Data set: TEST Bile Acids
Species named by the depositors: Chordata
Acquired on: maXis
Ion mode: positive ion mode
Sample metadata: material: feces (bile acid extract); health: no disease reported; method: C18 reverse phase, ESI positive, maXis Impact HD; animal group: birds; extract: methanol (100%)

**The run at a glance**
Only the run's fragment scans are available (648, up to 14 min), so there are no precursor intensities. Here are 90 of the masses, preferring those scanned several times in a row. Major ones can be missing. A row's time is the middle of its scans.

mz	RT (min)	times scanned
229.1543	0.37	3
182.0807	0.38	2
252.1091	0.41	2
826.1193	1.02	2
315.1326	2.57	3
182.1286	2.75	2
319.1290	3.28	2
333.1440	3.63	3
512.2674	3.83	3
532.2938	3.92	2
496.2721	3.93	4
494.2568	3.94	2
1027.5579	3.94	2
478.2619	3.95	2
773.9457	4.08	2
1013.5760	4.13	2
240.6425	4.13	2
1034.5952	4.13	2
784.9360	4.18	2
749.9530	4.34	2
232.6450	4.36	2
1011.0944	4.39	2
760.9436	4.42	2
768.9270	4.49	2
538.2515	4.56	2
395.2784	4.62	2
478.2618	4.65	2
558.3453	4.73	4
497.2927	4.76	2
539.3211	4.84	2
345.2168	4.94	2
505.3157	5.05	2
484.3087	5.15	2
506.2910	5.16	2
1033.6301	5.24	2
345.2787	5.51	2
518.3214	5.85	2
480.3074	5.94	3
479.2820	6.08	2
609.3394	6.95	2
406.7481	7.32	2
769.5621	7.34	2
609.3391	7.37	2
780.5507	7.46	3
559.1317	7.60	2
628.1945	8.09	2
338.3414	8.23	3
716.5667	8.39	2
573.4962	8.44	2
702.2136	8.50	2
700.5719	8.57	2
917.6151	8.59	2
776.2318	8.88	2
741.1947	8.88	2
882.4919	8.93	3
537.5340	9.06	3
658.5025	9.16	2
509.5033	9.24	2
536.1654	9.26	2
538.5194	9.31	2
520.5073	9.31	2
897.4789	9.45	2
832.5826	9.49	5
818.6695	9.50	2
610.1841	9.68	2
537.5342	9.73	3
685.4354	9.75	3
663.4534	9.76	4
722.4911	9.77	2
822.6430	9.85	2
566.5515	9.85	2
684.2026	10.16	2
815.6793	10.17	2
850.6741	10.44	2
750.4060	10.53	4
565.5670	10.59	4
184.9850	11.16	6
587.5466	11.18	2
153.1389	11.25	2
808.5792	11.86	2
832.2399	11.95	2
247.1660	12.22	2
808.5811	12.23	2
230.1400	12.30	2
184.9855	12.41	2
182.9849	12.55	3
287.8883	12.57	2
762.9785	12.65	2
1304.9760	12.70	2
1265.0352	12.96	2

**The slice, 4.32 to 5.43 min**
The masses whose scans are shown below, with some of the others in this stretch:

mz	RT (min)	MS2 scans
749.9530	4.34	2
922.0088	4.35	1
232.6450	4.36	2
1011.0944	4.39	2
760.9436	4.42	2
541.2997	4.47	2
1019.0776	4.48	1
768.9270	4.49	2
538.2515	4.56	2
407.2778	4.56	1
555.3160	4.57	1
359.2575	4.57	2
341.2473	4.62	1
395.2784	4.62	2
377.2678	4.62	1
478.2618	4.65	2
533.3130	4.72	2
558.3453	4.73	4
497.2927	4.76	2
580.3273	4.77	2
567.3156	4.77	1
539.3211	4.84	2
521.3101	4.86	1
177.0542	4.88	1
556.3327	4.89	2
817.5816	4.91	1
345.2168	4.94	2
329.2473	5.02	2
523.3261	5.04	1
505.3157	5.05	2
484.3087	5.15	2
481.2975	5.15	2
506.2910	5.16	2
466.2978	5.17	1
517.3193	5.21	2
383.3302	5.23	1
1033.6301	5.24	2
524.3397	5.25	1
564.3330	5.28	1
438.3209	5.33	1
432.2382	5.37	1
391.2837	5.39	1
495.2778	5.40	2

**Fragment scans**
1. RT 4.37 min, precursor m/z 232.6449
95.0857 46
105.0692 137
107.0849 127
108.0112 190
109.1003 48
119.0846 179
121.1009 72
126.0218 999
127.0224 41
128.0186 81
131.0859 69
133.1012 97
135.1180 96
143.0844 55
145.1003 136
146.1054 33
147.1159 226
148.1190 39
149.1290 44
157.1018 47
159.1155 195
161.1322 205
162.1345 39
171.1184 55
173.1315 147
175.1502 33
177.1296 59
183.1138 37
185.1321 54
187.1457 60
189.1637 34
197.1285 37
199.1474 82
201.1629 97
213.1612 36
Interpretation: Unassigned.

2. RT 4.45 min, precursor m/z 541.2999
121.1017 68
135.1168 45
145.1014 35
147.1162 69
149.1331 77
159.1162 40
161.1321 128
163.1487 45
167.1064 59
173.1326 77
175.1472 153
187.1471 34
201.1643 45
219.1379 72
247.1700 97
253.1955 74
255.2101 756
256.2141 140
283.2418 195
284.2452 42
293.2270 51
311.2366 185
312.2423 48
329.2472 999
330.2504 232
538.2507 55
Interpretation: Ion C28H45O10+, likely [M+H]+ of C28H44O10; structure open.
Assigned peaks:
- m/z 121.1017 C9H13+
- m/z 135.1168 C10H15+
- m/z 147.1162 C11H15+
- m/z 149.1331 C11H17+
- m/z 159.1162 C12H15+
- m/z 161.1321 C12H17+
- m/z 163.1487 C12H19+
- m/z 167.1064 C10H15O2+
- m/z 173.1326 C13H17+
- m/z 175.1472 C13H19+
- m/z 201.1643 C15H21+
- m/z 219.1379 C14H19O2+
- m/z 247.1700 C16H23O2+
- m/z 253.1955 C19H25+
- m/z 255.2101 C19H27+
- m/z 283.2418 C21H31+
- m/z 293.2270 C22H29+
- m/z 311.2366 C22H31O+
- m/z 329.2472 C22H33O2+

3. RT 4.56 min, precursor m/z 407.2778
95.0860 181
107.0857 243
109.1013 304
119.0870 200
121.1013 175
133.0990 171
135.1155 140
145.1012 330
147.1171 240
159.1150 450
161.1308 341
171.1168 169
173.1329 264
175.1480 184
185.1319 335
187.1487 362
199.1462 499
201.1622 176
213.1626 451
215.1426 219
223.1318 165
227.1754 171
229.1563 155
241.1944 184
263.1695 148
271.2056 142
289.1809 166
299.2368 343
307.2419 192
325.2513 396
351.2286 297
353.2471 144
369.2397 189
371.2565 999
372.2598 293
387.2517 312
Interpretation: Ion formula C24H39O5+; adduct and structure open.
Assigned peaks:
- m/z 95.0860 C7H11+
- m/z 107.0857 C8H11+
- m/z 109.1013 C8H13+
- m/z 121.1013 C9H13+
- m/z 145.1012 C11H13+
- m/z 147.1171 C11H15+
- m/z 171.1168 C13H15+
- m/z 173.1329 C13H17+
- m/z 175.1480 C13H19+
- m/z 185.1319 C14H17+
- m/z 187.1487 C14H19+
- m/z 213.1626 C16H21+
- m/z 215.1426 C15H19O+
- m/z 223.1318 C13H19O3+
- m/z 241.1944 C18H25+
- m/z 271.2056 C19H27O+
- m/z 299.2368 C21H31O+
- m/z 307.2419 C23H31+
- m/z 325.2513 C23H33O+
- m/z 353.2471 C24H33O2+
- m/z 371.2565 C24H35O3+

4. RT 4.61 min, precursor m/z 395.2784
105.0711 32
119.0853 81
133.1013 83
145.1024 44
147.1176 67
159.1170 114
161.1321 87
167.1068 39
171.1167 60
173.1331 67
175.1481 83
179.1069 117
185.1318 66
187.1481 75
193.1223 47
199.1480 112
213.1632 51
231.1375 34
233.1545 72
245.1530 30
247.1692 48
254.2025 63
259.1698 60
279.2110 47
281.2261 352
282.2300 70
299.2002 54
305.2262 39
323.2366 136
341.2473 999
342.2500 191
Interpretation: [M+H]+ of C23H38O5; probably Norcholic acid, CC(CC(=O)O)C1CCC2C3C(O)CC4CC(O)CCC4(C)C3CC(O)C12C or a near isomer.
Assigned peaks:
- m/z 119.0853 C9H11+
- m/z 133.1013 C10H13+
- m/z 147.1176 C11H15+
- m/z 159.1170 C12H15+
- m/z 161.1321 C12H17+
- m/z 171.1167 C13H15+
- m/z 173.1331 C13H17+
- m/z 175.1481 C13H19+
- m/z 179.1069 C11H15O2+
- m/z 185.1318 C14H17+
- m/z 187.1481 C14H19+
- m/z 193.1223 C12H17O2+
- m/z 199.1480 C15H19+
- m/z 213.1632 C16H21+
- m/z 247.1692 C16H23O2+
- m/z 279.2110 C21H27+
- m/z 281.2261 C21H29+
- m/z 299.2002 C20H27O2+
- m/z 323.2366 C23H31O+
- m/z 341.2473 C23H33O2+
Structure candidates for C23H38O5 [M+H]+, most likely first:
- Norcholic acid, CC(CC(=O)O)C1CCC2C3C(O)CC4CC(O)CCC4(C)C3CC(O)C12C (0.27)
- Noravicholic acid, CC(CC(=O)O)C1C(O)CC2C3C(O)CC4CC(O)CCC4(C)C3CCC21C (0.20)
- Norhyocholic acid, CC(CC(=O)O)C1CCC2C3C(O)C(O)C4CC(O)CCC4(C)C3CCC12C (0.07)
- none of these (0.46)

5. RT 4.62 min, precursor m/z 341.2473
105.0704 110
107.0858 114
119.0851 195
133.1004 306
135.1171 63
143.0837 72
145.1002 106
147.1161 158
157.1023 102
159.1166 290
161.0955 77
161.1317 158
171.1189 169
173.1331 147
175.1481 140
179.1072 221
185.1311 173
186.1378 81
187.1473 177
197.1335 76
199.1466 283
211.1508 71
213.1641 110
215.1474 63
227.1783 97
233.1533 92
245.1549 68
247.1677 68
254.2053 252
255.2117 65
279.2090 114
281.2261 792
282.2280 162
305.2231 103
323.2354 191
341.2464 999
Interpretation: Ion formula C23H33O2+; adduct and structure open.
Assigned peaks:
- m/z 105.0704 C8H9+
- m/z 107.0858 C8H11+
- m/z 119.0851 C9H11+
- m/z 133.1004 C10H13+
- m/z 135.1171 C10H15+
- m/z 145.1002 C11H13+
- m/z 147.1161 C11H15+
- m/z 159.1166 C12H15+
- m/z 161.0955 C11H13O+
- m/z 161.1317 C12H17+
- m/z 173.1331 C13H17+
- m/z 175.1481 C13H19+
- m/z 179.1072 C11H15O2+
- m/z 187.1473 C14H19+
- m/z 213.1641 C16H21+
- m/z 227.1783 C17H23+
- m/z 233.1533 C15H21O2+
- m/z 247.1677 C16H23O2+
- m/z 279.2090 C21H27+
- m/z 281.2261 C21H29+
- m/z 323.2354 C23H31O+
- m/z 341.2464 C23H33O2+ precursor

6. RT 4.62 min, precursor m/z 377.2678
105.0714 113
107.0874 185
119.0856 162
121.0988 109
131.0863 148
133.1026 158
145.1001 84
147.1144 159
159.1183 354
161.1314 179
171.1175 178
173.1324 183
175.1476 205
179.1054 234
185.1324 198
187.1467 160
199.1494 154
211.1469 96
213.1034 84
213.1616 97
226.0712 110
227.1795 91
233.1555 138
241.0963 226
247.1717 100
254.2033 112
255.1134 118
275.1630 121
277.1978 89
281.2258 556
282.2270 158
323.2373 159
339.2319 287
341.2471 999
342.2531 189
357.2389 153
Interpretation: Appears at about the same time as scan 4, and together they fit one molecule, C23H38O5, as [M+H]+ there and [M+H-H2O]+ here. The ion is then C23H37O4+.
Assigned peaks:
- m/z 119.0856 C9H11+
- m/z 145.1001 C11H13+
- m/z 161.1314 C12H17+
- m/z 171.1175 C13H15+
- m/z 173.1324 C13H17+
- m/z 175.1476 C13H19+
- m/z 179.1054 C11H15O2+
- m/z 185.1324 C14H17+
- m/z 227.1795 C17H23+
- m/z 254.2033 C19H26+•
- m/z 275.1630 C17H23O3+
- m/z 281.2258 C21H29+
- m/z 323.2373 C23H31O+
- m/z 341.2471 C23H33O2+
Structure candidates for C23H36O4 [M+H]+, most likely first:
- CC(CC(=O)O)C1CCC2C3CC(O)C4CC(=O)CCC4(C)C3CCC12C (0.08)
- CC(CC(=O)O)C1CCC2C3C=CC4CC(O)CCC4(C)C3CC(O)C12C (0.04)
- none of these (0.88)

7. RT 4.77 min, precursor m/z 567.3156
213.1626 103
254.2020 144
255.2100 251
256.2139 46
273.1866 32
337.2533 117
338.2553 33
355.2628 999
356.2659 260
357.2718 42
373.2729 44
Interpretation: Ion formula C30H47O10+; adduct and structure open. Class: Steroids and steroid derivatives.
Assigned peaks:
- m/z 213.1626 C16H21+
- m/z 254.2020 C19H26+•
- m/z 255.2100 C19H27+
- m/z 337.2533 C24H33O+
- m/z 355.2628 C24H35O2+
- m/z 373.2729 C24H37O3+

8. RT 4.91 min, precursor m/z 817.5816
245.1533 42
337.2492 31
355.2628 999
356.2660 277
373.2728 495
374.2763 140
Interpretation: Ion formula C48H81O10+; adduct and structure open. Class: Steroids and steroid derivatives.
Assigned peaks:
- m/z 245.1533 C16H21O2+
- m/z 355.2628 C24H35O2+
- m/z 373.2728 C24H37O3+

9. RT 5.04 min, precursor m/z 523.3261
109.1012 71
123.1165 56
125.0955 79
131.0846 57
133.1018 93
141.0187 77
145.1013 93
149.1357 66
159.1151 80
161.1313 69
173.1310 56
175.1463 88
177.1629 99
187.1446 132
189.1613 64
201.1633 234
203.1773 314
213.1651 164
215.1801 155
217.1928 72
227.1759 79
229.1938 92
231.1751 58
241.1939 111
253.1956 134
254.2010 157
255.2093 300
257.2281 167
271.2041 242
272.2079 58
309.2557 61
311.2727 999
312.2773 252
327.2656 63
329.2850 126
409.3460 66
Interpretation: Ion formula C29H47O8+; adduct and structure open.
Assigned peaks:
- m/z 109.1012 C8H13+
- m/z 123.1165 C9H15+
- m/z 125.0955 C8H13O+
- m/z 131.0846 C10H11+
- m/z 133.1018 C10H13+
- m/z 141.0187 C6H5O4+
- m/z 145.1013 C11H13+
- m/z 161.1313 C12H17+
- m/z 177.1629 C13H21+
- m/z 201.1633 C15H21+
- m/z 215.1801 C16H23+
- m/z 229.1938 C17H25+
- m/z 231.1751 C16H23O+
- m/z 241.1939 C18H25+
- m/z 253.1956 C19H25+
- m/z 255.2093 C19H27+
- m/z 271.2041 C19H27O+
- m/z 309.2557 C23H33+
- m/z 311.2727 C23H35+

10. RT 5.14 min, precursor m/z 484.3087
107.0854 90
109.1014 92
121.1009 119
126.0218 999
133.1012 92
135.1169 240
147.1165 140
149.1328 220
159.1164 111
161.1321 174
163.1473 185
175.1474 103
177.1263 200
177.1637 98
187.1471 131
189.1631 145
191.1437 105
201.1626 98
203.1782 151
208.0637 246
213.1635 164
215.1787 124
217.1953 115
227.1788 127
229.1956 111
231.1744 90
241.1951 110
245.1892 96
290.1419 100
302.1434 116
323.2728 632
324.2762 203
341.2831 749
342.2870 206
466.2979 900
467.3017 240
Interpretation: C26H45NO5S, seen as [M+H]+. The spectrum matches Taurolithocholic acid, CC(CCC(=O)NCCS(=O)(=O)O)C1CCC2C3CCC4CC(O)CCC4(C)C3CCC12C (MSI level 2). The isomer CC(CCC(=O)NCCS(=O)(=O)O)C1CCC2C3CCC4CCCCC4(C)C3CC(O)C12C fits about as well.
Assigned peaks:
- m/z 107.0854 C8H11+
- m/z 109.1014 C8H13+
- m/z 121.1009 C9H13+
- m/z 126.0218 C2H8NO3S+
- m/z 133.1012 C10H13+
- m/z 135.1169 C10H15+
- m/z 147.1165 C11H15+
- m/z 149.1328 C11H17+
- m/z 159.1164 C12H15+
- m/z 161.1321 C12H17+
- m/z 163.1473 C12H19+
- m/z 175.1474 C13H19+
- m/z 177.1263 C12H17O+
- m/z 177.1637 C13H21+
- m/z 187.1471 C14H19+
- m/z 189.1631 C14H21+
- m/z 191.1437 C13H19O+
- m/z 201.1626 C15H21+
- m/z 203.1782 C15H23+
- m/z 208.0637 C7H14NO4S+
- m/z 213.1635 C16H21+
- m/z 215.1787 C16H23+
- m/z 217.1953 C16H25+
- m/z 227.1788 C17H23+
- m/z 229.1956 C17H25+
- m/z 231.1744 C16H23O+
- m/z 241.1951 C18H25+
- m/z 245.1892 C17H25O+
- m/z 290.1419 C13H24NO4S+
- m/z 323.2728 C24H35+
- m/z 341.2831 C24H37O+
- m/z 466.2979 C26H44NO4S+

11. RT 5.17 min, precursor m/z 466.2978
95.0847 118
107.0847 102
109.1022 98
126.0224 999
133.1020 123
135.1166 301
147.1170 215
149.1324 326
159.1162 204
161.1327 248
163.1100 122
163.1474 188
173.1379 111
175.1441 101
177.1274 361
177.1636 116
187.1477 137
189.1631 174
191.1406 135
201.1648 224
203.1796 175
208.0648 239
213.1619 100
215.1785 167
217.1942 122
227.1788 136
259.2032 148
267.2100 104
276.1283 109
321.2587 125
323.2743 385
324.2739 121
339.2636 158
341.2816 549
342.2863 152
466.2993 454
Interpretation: Elutes with scan 10, and together they fit one molecule, C26H45NO5S, as [M+H]+ there and [M+H-H2O]+ here. The ion is then C26H44NO4S+.
Assigned peaks:
- m/z 95.0847 C7H11+
- m/z 107.0847 C8H11+
- m/z 126.0224 C2H8NO3S+
- m/z 135.1166 C10H15+
- m/z 147.1170 C11H15+
- m/z 149.1324 C11H17+
- m/z 159.1162 C12H15+
- m/z 161.1327 C12H17+
- m/z 163.1474 C12H19+
- m/z 177.1274 C12H17O+
- m/z 177.1636 C13H21+
- m/z 187.1477 C14H19+
- m/z 189.1631 C14H21+
- m/z 203.1796 C15H23+
- m/z 215.1785 C16H23+
- m/z 217.1942 C16H25+
- m/z 227.1788 C17H23+
- m/z 267.2100 C20H27+
- m/z 321.2587 C24H33+
- m/z 323.2743 C24H35+
- m/z 341.2816 C24H37O+
- m/z 466.2993 C26H44NO4S+ precursor

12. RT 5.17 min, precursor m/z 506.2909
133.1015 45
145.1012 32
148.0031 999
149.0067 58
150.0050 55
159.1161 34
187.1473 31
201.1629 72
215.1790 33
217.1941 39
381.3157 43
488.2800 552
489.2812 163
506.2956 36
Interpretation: Elutes with scan 10, and together they fit one molecule, C26H45NO5S, as [M+H]+ there and [M+Na]+ here. That would make the ion C26H45NNaO5S+.
Assigned peaks:
- m/z 133.1015 C10H13+
- m/z 201.1629 C15H21+
- m/z 488.2800 C26H43NNaO4S+
- m/z 506.2956 C26H45NNaO5S+ precursor
Structure candidates for C26H45NO5S [M+Na]+, most likely first:
- CC(CCC(=O)NCCS(=O)(=O)O)C1CCC2C3C(O)CC4CCCCC4(C)C3CCC12C (0.08)
- CC(CCC(=O)NCCS(=O)(=O)O)C1CCC2C3CCC4CC(O)CCC4(C)C3CC(C)C12 (0.04)
- none of these (0.88)

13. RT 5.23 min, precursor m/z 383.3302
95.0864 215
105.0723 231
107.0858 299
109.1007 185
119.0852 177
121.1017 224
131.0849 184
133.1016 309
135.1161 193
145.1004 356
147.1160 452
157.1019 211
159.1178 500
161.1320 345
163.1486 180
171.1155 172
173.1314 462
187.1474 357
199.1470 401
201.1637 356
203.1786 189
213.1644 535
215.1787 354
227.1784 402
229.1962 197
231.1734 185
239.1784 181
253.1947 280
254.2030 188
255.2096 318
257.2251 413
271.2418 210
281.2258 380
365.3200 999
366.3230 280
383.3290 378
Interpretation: Ion formula C27H43O+; adduct and structure open. Class: Steroids and steroid derivatives.
Assigned peaks:
- m/z 107.0858 C8H11+
- m/z 109.1007 C8H13+
- m/z 119.0852 C9H11+
- m/z 121.1017 C9H13+
- m/z 131.0849 C10H11+
- m/z 133.1016 C10H13+
- m/z 135.1161 C10H15+
- m/z 145.1004 C11H13+
- m/z 147.1160 C11H15+
- m/z 157.1019 C12H13+
- m/z 161.1320 C12H17+
- m/z 163.1486 C12H19+
- m/z 173.1314 C13H17+
- m/z 187.1474 C14H19+
- m/z 199.1470 C15H19+
- m/z 201.1637 C15H21+
- m/z 203.1786 C15H23+
- m/z 213.1644 C16H21+
- m/z 215.1787 C16H23+
- m/z 227.1784 C17H23+
- m/z 231.1734 C16H23O+
- m/z 239.1784 C18H23+
- m/z 253.1947 C19H25+
- m/z 254.2030 C19H26+•
- m/z 255.2096 C19H27+
- m/z 257.2251 C19H29+
- m/z 271.2418 C20H31+
- m/z 281.2258 C21H29+
- m/z 365.3200 C27H41+
- m/z 383.3290 C27H43O+ precursor

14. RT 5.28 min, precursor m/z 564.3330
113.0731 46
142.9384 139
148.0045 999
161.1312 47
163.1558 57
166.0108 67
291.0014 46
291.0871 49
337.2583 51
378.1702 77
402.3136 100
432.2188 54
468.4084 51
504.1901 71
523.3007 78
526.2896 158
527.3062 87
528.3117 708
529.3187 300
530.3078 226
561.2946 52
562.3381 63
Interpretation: Ion C29H51NNaO6S+, likely [M+Na]+ of C29H51NO6S; structure open. Class: Steroids and steroid derivatives. This scan alone may not settle the call.
Assigned peaks:
- m/z 148.0045 C2H7NNaO3S+
- m/z 166.0108 C5H5NNaO4+
- m/z 337.2583 C17H37O6+
- m/z 378.1702 C18H29NNaO4S+
- m/z 432.2188 C22H35NNaO4S+
Structure candidates for C29H51NO6S [M+Na]+, most likely first:
- 3alpha,7alpha-dihydroxy-5beta-cholestan-26-oyl taurine, CC(CCCC(C)C1CCC2C3C(O)CC4CC(O)CCC4(C)C3CCC12C)C(=O)NCCS(=O)(=O)O (0.29)
- CC(CCCCCC(=O)NCCS(=O)(=O)O)C1CCC2C3CCC4CC(O)CCC4(C)C3CC(O)C12C (in silico) (0.03)
- none of these (0.68)

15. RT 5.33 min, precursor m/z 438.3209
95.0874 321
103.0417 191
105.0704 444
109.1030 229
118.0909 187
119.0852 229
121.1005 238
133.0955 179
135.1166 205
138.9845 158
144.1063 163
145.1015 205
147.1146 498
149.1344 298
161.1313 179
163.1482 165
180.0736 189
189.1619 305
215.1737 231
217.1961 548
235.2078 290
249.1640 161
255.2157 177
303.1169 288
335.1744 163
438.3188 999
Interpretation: Ion formula probably C25H44NO5+.

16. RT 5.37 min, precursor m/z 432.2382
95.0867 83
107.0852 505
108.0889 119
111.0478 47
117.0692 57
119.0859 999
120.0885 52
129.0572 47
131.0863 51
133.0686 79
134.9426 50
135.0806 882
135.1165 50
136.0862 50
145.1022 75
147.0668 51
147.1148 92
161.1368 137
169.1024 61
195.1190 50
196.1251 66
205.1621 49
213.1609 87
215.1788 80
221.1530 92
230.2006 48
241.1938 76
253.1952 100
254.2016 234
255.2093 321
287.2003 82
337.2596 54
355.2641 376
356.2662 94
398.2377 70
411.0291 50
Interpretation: Ion formula C24H34NO6+; adduct and structure open.
Assigned peaks:
- m/z 107.0852 C8H11+
- m/z 117.0692 C9H9+
- m/z 119.0859 C9H11+
- m/z 135.0806 C9H11O+
- m/z 135.1165 C10H15+
- m/z 215.1788 C16H23+
- m/z 221.1530 C14H21O2+
- m/z 241.1938 C18H25+
- m/z 253.1952 C19H25+
- m/z 254.2016 C19H26+•
- m/z 255.2093 C19H27+
- m/z 287.2003 C19H27O2+

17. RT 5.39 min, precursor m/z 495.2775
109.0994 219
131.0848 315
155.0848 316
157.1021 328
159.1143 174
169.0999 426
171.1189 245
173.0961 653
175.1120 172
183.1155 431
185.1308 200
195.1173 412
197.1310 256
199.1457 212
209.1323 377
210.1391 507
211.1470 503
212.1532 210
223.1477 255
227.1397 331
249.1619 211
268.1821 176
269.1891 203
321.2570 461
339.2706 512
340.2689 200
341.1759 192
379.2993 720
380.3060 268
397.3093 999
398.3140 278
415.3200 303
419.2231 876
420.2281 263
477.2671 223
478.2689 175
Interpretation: Neutral losses: H2O to 477.2671, SO3 to 415.3200. Fragments with one fitting formula: 155.0848 C12H11+, 131.0848 C10H11+.

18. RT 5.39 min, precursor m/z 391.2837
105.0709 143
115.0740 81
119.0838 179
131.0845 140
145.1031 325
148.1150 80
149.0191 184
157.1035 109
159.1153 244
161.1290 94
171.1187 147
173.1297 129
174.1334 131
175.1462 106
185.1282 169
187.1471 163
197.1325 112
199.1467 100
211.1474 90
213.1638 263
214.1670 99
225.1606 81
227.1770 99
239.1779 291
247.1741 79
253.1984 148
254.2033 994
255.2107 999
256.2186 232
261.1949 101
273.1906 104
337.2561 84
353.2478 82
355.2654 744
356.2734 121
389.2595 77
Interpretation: Ion formula C24H39O4+; adduct and structure open. This scan alone may not settle the call.

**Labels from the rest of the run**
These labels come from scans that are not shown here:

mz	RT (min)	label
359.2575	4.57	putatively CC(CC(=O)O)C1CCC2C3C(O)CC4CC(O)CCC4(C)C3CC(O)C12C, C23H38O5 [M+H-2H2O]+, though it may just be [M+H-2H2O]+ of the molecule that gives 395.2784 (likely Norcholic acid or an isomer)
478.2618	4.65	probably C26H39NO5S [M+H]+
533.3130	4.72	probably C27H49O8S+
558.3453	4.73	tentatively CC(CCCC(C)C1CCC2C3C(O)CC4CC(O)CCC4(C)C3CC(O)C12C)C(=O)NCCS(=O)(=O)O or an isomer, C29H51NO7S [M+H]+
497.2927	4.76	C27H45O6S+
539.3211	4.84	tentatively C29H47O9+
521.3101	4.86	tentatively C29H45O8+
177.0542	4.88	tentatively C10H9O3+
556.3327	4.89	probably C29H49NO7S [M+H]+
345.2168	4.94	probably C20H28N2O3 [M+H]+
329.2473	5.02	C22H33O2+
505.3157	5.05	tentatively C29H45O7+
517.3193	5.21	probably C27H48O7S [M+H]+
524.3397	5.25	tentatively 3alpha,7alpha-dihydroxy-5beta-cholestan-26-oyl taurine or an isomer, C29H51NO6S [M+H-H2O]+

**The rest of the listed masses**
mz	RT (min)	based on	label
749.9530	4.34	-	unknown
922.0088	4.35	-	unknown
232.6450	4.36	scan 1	unknown
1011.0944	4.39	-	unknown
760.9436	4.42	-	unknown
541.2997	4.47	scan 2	probably C28H44O10 [M+H]+
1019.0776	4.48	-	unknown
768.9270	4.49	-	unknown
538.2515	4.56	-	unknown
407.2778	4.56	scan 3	C24H39O5+
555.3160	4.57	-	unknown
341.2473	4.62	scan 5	C23H33O2+
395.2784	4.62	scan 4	likely Norcholic acid or an isomer, C23H38O5 [M+H]+
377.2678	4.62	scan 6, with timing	probably [M+H-H2O]+ of the molecule that gives 395.2784 (likely Norcholic acid or an isomer)
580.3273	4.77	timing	probably [M+Na]+ of the molecule that gives 558.3453 (C29H51NO7S)
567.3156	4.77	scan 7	C30H47O10+
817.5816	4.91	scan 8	C48H81O10+
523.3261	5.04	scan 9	C29H47O8+
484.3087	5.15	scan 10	putatively Taurolithocholic acid or an isomer, C26H45NO5S [M+H]+
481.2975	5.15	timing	probably [M+H-2H2O]+ of the molecule that gives 517.3193 (C27H48O7S)
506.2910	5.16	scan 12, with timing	probably [M+Na]+ of the molecule that gives 484.3087 (putatively Taurolithocholic acid or an isomer)
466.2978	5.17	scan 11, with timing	probably [M+H-H2O]+ of the molecule that gives 484.3087 (putatively Taurolithocholic acid or an isomer)
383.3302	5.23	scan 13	C27H43O+
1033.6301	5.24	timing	probably [2M+H]+ of the molecule that gives 517.3193 (C27H48O7S)
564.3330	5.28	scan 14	probably C29H51NO6S [M+Na]+
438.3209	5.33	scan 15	tentatively C25H44NO5+
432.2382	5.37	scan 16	C24H34NO6+
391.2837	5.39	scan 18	probably C24H39O4+
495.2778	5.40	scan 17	unknown

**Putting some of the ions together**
- At 4.62 min, 2 masses probably come from one molecule, likely Norcholic acid or an isomer (C23H38O5): 395.2784 [M+H]+ and 377.2678 [M+H-H2O]+.
- At 4.73 min, 2 masses probably come from one molecule, tentatively CC(CCCC(C)C1CCC2C3C(O)CC4CC(O)CCC4(C)C3CC(O)C12C)C(=O)NCCS(=O)(=O)O or an isomer (C29H51NO7S): 558.3453 [M+H]+ and 580.3273 [M+Na]+.
- At 5.15 min, 3 masses probably come from one molecule, putatively Taurolithocholic acid or an isomer (C26H45NO5S): 484.3087 [M+H]+, 506.2910 [M+Na]+ and 466.2978 [M+H-H2O]+.
- At 5.21 min, 3 masses probably come from one molecule, C27H48O7S: 517.3193 [M+H]+, 481.2975 [M+H-2H2O]+ and 1033.6301 [2M+H]+.